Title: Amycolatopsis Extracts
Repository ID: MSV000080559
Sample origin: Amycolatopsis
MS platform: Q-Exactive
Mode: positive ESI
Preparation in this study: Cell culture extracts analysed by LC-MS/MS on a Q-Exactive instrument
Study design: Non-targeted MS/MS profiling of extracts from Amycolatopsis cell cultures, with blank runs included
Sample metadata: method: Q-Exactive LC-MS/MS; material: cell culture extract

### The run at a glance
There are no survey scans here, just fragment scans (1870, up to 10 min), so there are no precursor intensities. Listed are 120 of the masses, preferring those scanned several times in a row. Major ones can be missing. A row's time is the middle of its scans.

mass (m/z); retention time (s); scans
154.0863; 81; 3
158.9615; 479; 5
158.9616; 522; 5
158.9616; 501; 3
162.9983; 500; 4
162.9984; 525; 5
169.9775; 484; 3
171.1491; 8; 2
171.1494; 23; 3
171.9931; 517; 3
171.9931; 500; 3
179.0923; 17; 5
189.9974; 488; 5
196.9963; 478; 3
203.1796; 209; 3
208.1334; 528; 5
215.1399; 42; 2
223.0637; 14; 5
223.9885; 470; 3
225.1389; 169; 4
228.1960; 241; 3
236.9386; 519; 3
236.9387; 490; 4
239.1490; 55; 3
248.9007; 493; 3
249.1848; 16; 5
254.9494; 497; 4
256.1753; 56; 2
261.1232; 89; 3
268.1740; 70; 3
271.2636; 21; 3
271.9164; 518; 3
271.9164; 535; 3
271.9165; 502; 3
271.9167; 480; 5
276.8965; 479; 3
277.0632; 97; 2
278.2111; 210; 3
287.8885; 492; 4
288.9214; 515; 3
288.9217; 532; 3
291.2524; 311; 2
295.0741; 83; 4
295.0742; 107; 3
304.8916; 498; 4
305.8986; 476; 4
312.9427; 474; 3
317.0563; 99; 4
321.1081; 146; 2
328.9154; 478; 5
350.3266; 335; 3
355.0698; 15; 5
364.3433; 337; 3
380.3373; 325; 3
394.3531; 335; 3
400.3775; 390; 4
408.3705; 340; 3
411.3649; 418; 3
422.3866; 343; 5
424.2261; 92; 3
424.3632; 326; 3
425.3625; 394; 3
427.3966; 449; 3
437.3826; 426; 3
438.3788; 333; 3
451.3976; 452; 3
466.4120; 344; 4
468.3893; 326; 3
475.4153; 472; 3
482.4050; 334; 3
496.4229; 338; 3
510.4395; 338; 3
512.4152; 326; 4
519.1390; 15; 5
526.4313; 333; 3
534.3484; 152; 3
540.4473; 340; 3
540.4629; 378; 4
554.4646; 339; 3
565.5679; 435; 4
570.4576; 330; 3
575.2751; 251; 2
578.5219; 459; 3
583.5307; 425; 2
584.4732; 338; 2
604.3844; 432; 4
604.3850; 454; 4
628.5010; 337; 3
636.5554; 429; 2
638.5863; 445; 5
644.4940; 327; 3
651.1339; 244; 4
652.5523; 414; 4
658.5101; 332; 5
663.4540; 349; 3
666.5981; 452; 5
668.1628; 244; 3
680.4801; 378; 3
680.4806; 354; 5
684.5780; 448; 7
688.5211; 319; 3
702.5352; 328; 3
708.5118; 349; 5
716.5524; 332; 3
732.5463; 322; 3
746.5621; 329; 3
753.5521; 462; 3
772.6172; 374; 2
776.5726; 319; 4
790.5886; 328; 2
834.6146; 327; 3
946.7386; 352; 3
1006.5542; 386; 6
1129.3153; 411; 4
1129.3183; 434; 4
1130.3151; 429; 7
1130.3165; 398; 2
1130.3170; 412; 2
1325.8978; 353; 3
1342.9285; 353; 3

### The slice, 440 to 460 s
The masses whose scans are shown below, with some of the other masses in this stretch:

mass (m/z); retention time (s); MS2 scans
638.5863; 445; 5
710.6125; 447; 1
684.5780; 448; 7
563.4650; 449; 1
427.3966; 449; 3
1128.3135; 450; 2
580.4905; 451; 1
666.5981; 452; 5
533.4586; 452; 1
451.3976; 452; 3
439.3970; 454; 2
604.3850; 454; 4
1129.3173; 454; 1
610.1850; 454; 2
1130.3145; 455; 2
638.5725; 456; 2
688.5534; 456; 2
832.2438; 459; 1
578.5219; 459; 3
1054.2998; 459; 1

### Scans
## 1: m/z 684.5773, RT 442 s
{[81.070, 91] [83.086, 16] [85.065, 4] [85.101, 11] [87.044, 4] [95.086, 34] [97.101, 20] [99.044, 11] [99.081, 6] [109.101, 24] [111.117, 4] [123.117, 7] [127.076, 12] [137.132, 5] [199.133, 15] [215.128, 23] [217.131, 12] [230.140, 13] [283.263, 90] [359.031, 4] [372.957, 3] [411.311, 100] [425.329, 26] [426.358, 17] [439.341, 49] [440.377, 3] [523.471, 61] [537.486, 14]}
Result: Best ion formula, uncertain: C40H78NO7+.
Fragment ions:
m/z 81.070 C6H9+
m/z 83.086 C6H11+
m/z 85.065 C5H9O+
m/z 85.101 C6H13+
m/z 95.086 C7H11+
m/z 97.101 C7H13+
m/z 99.044 C5H7O2+
m/z 99.081 C6H11O+
m/z 109.101 C8H13+
m/z 123.117 C9H15+
m/z 127.076 C7H11O2+
m/z 137.132 C10H17+
m/z 199.133 C11H19O3+
m/z 215.128 C11H19O4+
m/z 230.140 C11H20NO4+
m/z 283.263 C18H35O2+
m/z 411.311 C24H43O5+
m/z 425.329 C25H45O5+
m/z 426.358 C25H48NO4+
m/z 439.341 C26H47O5+
m/z 523.471 C33H63O4+
m/z 537.486 C34H65O4+

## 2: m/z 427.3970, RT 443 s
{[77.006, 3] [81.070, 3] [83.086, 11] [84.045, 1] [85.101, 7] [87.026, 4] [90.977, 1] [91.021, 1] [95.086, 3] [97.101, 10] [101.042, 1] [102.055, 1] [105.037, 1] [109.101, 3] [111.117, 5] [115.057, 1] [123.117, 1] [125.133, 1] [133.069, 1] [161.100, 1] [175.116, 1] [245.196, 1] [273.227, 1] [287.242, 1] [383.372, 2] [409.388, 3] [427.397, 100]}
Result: Best ion formula, uncertain: C27H55OS+.
Fragment ions:
m/z 77.006 C2H5OS+
m/z 81.070 C6H9+
m/z 83.086 C6H11+
m/z 85.101 C6H13+
m/z 87.026 C4H7S+
m/z 91.021 C3H7OS+
m/z 95.086 C7H11+
m/z 97.101 C7H13+
m/z 101.042 C5H9S+
m/z 105.037 C4H9OS+
m/z 109.101 C8H13+
m/z 111.117 C8H15+
m/z 115.057 C6H11S+
m/z 123.117 C9H15+
m/z 125.133 C9H17+
m/z 133.069 C6H13OS+
m/z 161.100 C8H17OS+
m/z 175.116 C9H19OS+
m/z 287.242 C17H35OS+
m/z 383.372 C25H51S+
m/z 409.388 C27H53S+
m/z 427.397 C27H55OS+ precursor

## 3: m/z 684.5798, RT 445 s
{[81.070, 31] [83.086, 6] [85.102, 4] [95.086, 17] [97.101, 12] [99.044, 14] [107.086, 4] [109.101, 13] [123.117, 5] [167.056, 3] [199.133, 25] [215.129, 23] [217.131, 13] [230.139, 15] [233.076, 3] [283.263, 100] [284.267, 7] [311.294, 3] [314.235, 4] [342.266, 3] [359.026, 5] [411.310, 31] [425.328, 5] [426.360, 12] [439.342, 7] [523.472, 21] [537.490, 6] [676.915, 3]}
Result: Best ion formula, uncertain: C40H78NO7+.
Fragment ions:
m/z 81.070 C6H9+
m/z 83.086 C6H11+
m/z 85.102 C6H13+
m/z 95.086 C7H11+
m/z 97.101 C7H13+
m/z 99.044 C5H7O2+
m/z 109.101 C8H13+
m/z 123.117 C9H15+
m/z 199.133 C11H19O3+
m/z 215.129 C11H19O4+
m/z 230.139 C11H20NO4+
m/z 283.263 C18H35O2+
m/z 411.310 C24H43O5+
m/z 425.328 C25H45O5+
m/z 426.360 C25H48NO4+
m/z 439.342 C26H47O5+
m/z 523.472 C33H63O4+

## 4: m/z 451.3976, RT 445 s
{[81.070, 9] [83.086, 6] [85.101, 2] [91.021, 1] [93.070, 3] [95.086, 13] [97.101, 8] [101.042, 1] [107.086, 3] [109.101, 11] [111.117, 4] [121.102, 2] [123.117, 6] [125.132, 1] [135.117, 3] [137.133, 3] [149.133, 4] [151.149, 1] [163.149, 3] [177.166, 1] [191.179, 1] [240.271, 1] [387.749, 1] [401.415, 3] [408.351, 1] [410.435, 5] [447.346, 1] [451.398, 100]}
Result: Ranked ion formulas (unconfirmed): C29H55OS+ 0.38. Low-mass fragments fit 163.149 C12H19+, 151.149 C11H19+, 149.133 C11H17+, 137.133 C10H17+, 135.117 C10H15+, 125.132 C9H17+, 123.117 C9H15+, 121.102 C9H13+, 111.117 C8H15+, 109.101 C8H13+, 107.086 C8H11+, 97.101 C7H13+, 95.086 C7H11+, 93.070 C7H9+, 85.101 C6H13+, 83.086 C6H11+, 81.070 C6H9+.

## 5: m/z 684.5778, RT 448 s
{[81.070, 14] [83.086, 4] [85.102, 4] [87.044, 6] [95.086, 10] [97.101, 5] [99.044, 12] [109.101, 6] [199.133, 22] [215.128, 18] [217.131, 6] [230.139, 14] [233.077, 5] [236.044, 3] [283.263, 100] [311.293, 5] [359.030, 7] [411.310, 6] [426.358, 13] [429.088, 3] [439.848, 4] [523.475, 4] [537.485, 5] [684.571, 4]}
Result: Best ion formula, uncertain: C40H78NO7+.
Fragment ions:
m/z 81.070 C6H9+
m/z 83.086 C6H11+
m/z 87.044 C4H7O2+
m/z 95.086 C7H11+
m/z 97.101 C7H13+
m/z 99.044 C5H7O2+
m/z 109.101 C8H13+
m/z 199.133 C11H19O3+
m/z 215.128 C11H19O4+
m/z 230.139 C11H20NO4+
m/z 283.263 C18H35O2+
m/z 311.293 C20H39O2+
m/z 411.310 C24H43O5+
m/z 426.358 C25H48NO4+
m/z 537.485 C34H65O4+
m/z 684.571 C40H78NO7+ precursor

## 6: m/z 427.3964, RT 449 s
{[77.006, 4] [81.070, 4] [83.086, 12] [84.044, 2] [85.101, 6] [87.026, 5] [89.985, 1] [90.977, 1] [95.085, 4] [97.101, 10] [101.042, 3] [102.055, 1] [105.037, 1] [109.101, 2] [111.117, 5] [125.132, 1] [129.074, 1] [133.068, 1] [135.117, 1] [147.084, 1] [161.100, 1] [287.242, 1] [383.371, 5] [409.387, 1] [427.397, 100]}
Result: Best ion formula, uncertain: C27H55OS+.
Fragment ions:
m/z 77.006 C2H5OS+
m/z 81.070 C6H9+
m/z 83.086 C6H11+
m/z 85.101 C6H13+
m/z 87.026 C4H7S+
m/z 95.085 C7H11+
m/z 97.101 C7H13+
m/z 101.042 C5H9S+
m/z 105.037 C4H9OS+
m/z 109.101 C8H13+
m/z 111.117 C8H15+
m/z 125.132 C9H17+
m/z 129.074 C7H13S+
m/z 133.068 C6H13OS+
m/z 135.117 C10H15+
m/z 147.084 C7H15OS+
m/z 161.100 C8H17OS+
m/z 287.242 C17H35OS+
m/z 383.371 C25H51S+
m/z 409.387 C27H53S+
m/z 427.397 C27H55OS+ precursor

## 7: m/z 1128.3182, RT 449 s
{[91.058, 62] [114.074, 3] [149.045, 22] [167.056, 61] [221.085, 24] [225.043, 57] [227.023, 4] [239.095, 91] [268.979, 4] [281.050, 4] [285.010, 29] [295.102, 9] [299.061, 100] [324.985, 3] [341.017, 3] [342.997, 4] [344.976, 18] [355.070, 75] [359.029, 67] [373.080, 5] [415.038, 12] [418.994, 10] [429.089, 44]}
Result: Likely siloxane background ion.

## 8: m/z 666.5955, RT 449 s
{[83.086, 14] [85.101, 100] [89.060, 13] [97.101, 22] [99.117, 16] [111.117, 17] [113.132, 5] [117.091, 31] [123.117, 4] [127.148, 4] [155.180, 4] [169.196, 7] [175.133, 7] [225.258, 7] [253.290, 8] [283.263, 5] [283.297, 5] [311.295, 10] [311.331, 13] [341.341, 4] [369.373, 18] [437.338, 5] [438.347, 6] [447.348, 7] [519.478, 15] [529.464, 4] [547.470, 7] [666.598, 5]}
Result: Ranked ion formulas (unconfirmed): C41H81NO3P+ 0.10. Low-mass fragments fit 169.196 C12H25+, 111.117 C8H15+, 99.117 C7H15+, 97.101 C7H13+, 89.060 C4H9O2+, 85.101 C6H13+, 83.086 C6H11+.

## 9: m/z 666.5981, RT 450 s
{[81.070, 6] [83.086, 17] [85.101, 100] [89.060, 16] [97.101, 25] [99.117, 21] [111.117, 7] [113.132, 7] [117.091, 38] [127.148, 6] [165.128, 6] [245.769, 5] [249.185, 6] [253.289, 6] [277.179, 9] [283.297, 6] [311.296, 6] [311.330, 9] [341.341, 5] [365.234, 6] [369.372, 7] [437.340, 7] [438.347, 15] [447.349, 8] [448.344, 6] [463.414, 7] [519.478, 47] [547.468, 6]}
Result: Low-mass fragments fit 127.148 C9H19+, 113.132 C8H17+, 111.117 C8H15+, 99.117 C7H15+, 97.101 C7H13+, 89.060 C4H9O2+, 85.101 C6H13+, 83.086 C6H11+, 81.070 C6H9+.

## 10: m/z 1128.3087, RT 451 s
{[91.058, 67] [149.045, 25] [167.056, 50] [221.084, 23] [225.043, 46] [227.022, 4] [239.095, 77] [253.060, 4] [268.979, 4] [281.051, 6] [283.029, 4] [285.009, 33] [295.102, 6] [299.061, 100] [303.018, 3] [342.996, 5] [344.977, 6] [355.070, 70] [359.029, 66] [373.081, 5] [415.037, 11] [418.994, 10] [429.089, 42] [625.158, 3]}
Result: Likely siloxane background ion.

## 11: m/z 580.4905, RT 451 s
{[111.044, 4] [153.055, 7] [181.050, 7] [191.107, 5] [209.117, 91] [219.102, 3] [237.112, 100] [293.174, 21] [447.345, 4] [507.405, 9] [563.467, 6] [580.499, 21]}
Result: C35H66NO5+; most likely C35H62O5 as [M+NH4]+. No structure assigned.
Fragment ions:
m/z 153.055 C8H9O3+
m/z 181.050 C9H9O4+
m/z 191.107 C12H15O2+
m/z 209.117 C12H17O3+
m/z 237.112 C13H17O4+
m/z 293.174 C17H25O4+
m/z 507.405 C31H55O5+
m/z 563.467 C35H63O5+
m/z 580.499 C35H66NO5+ precursor

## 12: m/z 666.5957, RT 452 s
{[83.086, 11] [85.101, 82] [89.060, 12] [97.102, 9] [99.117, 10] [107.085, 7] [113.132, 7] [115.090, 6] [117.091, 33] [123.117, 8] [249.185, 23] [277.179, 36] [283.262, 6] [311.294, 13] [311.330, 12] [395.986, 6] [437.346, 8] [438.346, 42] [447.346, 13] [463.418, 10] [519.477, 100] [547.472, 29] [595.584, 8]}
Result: Low-mass fragments fit 123.117 C9H15+, 117.091 C6H13O2+, 113.132 C8H17+, 107.085 C8H11+, 99.117 C7H15+, 97.102 C7H13+, 89.060 C4H9O2+, 85.101 C6H13+, 83.086 C6H11+.

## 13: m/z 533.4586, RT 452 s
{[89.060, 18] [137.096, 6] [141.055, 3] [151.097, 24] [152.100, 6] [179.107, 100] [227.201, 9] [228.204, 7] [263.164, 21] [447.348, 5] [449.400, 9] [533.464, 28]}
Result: Best ion formula, uncertain: C34H61O4+.
Fragment ions:
m/z 137.096 C9H13O+
m/z 151.097 C6H15O4+
m/z 179.107 C11H15O2+
m/z 227.201 C14H27O2+
m/z 263.164 C16H23O3+
m/z 447.348 C28H47O4+
m/z 449.400 C29H53O3+

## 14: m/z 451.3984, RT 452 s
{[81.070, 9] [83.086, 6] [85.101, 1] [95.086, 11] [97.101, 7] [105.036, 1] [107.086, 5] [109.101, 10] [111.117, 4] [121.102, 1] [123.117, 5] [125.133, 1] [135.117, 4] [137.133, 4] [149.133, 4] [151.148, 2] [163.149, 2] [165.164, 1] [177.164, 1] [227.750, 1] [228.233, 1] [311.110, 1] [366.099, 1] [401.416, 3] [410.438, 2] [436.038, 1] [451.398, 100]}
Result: Ranked ion formulas (unconfirmed): C29H55OS+ 0.12. Low-mass fragments fit 165.164 C12H21+, 163.149 C12H19+, 151.148 C11H19+, 149.133 C11H17+, 137.133 C10H17+, 135.117 C10H15+, 125.133 C9H17+, 123.117 C9H15+, 121.102 C9H13+, 111.117 C8H15+, 109.101 C8H13+, 107.086 C8H11+, 97.101 C7H13+, 95.086 C7H11+, 85.101 C6H13+, 83.086 C6H11+, 81.070 C6H9+.

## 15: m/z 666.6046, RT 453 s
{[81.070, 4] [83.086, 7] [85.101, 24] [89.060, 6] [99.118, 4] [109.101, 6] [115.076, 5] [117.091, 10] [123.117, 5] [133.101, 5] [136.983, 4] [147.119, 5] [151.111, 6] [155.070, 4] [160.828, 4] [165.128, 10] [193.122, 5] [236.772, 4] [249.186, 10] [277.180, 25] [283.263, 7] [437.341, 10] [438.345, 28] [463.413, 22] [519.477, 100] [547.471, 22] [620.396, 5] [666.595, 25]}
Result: Best ion formula, uncertain: C41H80NO5+.
Fragment ions:
m/z 81.070 C6H9+
m/z 83.086 C6H11+
m/z 85.101 C6H13+
m/z 99.118 C7H15+
m/z 109.101 C8H13+
m/z 115.076 C6H11O2+
m/z 117.091 C6H13O2+
m/z 123.117 C9H15+
m/z 133.101 C10H13+
m/z 151.111 C10H15O+
m/z 155.070 C8H11O3+
m/z 165.128 C11H17O+
m/z 193.122 C12H17O2+
m/z 249.186 C16H25O2+
m/z 277.180 C17H25O3+
m/z 283.263 C18H35O2+
m/z 463.413 C30H55O3+
m/z 519.477 C34H63O3+

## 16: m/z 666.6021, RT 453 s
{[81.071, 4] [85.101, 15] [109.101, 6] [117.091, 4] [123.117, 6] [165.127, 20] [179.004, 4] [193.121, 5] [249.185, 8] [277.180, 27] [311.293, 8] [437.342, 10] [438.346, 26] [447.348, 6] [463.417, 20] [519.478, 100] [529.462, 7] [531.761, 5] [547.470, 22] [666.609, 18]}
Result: Best ion formula, uncertain: C41H80NO5+.
Fragment ions:
m/z 85.101 C6H13+
m/z 109.101 C8H13+
m/z 123.117 C9H15+
m/z 165.127 C11H17O+
m/z 193.121 C12H17O2+
m/z 249.185 C16H25O2+
m/z 277.180 C17H25O3+
m/z 311.293 C20H39O2+
m/z 463.417 C30H55O3+
m/z 519.478 C34H63O3+
m/z 666.609 C41H80NO5+ precursor

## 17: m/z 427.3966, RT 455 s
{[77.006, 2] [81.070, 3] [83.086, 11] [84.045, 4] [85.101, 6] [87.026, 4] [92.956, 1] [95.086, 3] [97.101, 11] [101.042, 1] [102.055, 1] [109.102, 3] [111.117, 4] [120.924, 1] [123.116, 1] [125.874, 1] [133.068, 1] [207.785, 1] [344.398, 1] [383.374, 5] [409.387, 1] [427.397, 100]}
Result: Best ion formula, uncertain: C27H55OS+.
Fragment ions:
m/z 77.006 C2H5OS+
m/z 81.070 C6H9+
m/z 83.086 C6H11+
m/z 85.101 C6H13+
m/z 87.026 C4H7S+
m/z 95.086 C7H11+
m/z 97.101 C7H13+
m/z 101.042 C5H9S+
m/z 109.102 C8H13+
m/z 111.117 C8H15+
m/z 123.116 C9H15+
m/z 133.068 C6H13OS+
m/z 409.387 C27H53S+
m/z 427.397 C27H55OS+ precursor

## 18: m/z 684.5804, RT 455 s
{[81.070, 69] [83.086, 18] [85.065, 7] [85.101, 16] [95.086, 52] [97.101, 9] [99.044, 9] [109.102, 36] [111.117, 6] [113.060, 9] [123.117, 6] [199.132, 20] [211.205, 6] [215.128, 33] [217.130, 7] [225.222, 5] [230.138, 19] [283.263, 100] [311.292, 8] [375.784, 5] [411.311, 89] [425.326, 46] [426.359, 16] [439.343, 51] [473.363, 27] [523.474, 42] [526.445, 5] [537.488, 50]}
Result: Best ion formula, uncertain: C40H78NO7+.
Fragment ions:
m/z 81.070 C6H9+
m/z 83.086 C6H11+
m/z 85.065 C5H9O+
m/z 85.101 C6H13+
m/z 95.086 C7H11+
m/z 97.101 C7H13+
m/z 99.044 C5H7O2+
m/z 109.102 C8H13+
m/z 111.117 C8H15+
m/z 113.060 C6H9O2+
m/z 123.117 C9H15+
m/z 199.132 C11H19O3+
m/z 211.205 C14H27O+
m/z 215.128 C11H19O4+
m/z 225.222 C15H29O+
m/z 230.138 C11H20NO4+
m/z 283.263 C18H35O2+
m/z 411.311 C24H43O5+
m/z 425.326 C25H45O5+
m/z 426.359 C25H48NO4+
m/z 439.343 C26H47O5+
m/z 523.474 C33H63O4+
m/z 526.445 C31H60NO5+
m/z 537.488 C34H65O4+

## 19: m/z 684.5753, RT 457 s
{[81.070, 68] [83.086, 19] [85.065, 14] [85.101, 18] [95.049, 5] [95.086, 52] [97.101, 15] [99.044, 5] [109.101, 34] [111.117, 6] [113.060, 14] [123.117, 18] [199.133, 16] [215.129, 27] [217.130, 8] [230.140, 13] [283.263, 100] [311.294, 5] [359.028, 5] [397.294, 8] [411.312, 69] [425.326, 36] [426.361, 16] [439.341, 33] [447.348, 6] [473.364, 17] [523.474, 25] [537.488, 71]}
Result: Best ion formula, uncertain: C40H78NO7+.
Fragment ions:
m/z 81.070 C6H9+
m/z 83.086 C6H11+
m/z 85.065 C5H9O+
m/z 85.101 C6H13+
m/z 95.049 C6H7O+
m/z 95.086 C7H11+
m/z 97.101 C7H13+
m/z 99.044 C5H7O2+
m/z 109.101 C8H13+
m/z 111.117 C8H15+
m/z 113.060 C6H9O2+
m/z 123.117 C9H15+
m/z 199.133 C11H19O3+
m/z 215.129 C11H19O4+
m/z 230.140 C11H20NO4+
m/z 283.263 C18H35O2+
m/z 311.294 C20H39O2+
m/z 397.294 C23H41O5+
m/z 411.312 C24H43O5+
m/z 425.326 C25H45O5+
m/z 439.341 C26H47O5+
m/z 523.474 C33H63O4+
m/z 537.488 C34H65O4+

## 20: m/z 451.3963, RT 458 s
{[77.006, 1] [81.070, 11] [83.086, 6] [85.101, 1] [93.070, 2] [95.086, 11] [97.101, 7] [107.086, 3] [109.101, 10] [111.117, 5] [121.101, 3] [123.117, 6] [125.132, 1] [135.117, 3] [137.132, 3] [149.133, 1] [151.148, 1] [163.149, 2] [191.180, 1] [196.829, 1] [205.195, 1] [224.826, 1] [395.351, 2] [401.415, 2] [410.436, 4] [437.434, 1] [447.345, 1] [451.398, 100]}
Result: Ranked ion formulas (unconfirmed): C32H51O+ 0.42. Low-mass fragments fit 163.149 C12H19+, 151.148 C11H19+, 149.133 C11H17+, 137.132 C10H17+, 135.117 C10H15+, 125.132 C9H17+, 123.117 C9H15+, 121.101 C9H13+, 111.117 C8H15+, 109.101 C8H13+, 107.086 C8H11+, 97.101 C7H13+, 95.086 C7H11+, 93.070 C7H9+, 85.101 C6H13+, 83.086 C6H11+, 81.070 C6H9+.

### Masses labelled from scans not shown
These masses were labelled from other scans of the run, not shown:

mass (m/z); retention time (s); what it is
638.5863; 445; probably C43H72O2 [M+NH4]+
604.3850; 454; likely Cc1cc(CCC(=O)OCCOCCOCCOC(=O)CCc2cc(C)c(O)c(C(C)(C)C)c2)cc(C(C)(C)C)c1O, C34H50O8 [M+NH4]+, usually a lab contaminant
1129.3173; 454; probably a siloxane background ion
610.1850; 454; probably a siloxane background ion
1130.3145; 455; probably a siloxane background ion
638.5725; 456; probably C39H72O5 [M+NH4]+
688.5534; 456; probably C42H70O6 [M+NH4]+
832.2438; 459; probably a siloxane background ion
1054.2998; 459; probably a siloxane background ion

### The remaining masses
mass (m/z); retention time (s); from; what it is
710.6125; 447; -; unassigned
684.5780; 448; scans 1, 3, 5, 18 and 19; tentatively C40H78NO7+
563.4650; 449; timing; probably [M+H]+ of the molecule that gives 580.4905 (C35H62O5)
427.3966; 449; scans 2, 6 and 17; tentatively C27H55OS+
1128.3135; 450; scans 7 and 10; probably a siloxane background ion
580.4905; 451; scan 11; probably C35H62O5 [M+NH4]+
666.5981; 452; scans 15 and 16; tentatively C41H80NO5+
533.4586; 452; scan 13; tentatively C34H61O4+
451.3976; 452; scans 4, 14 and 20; unassigned
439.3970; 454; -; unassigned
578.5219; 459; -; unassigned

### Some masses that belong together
- At 451 s, 2 masses probably come from one molecule, C35H62O5: 580.4905 [M+NH4]+ and 563.4650 [M+H]+.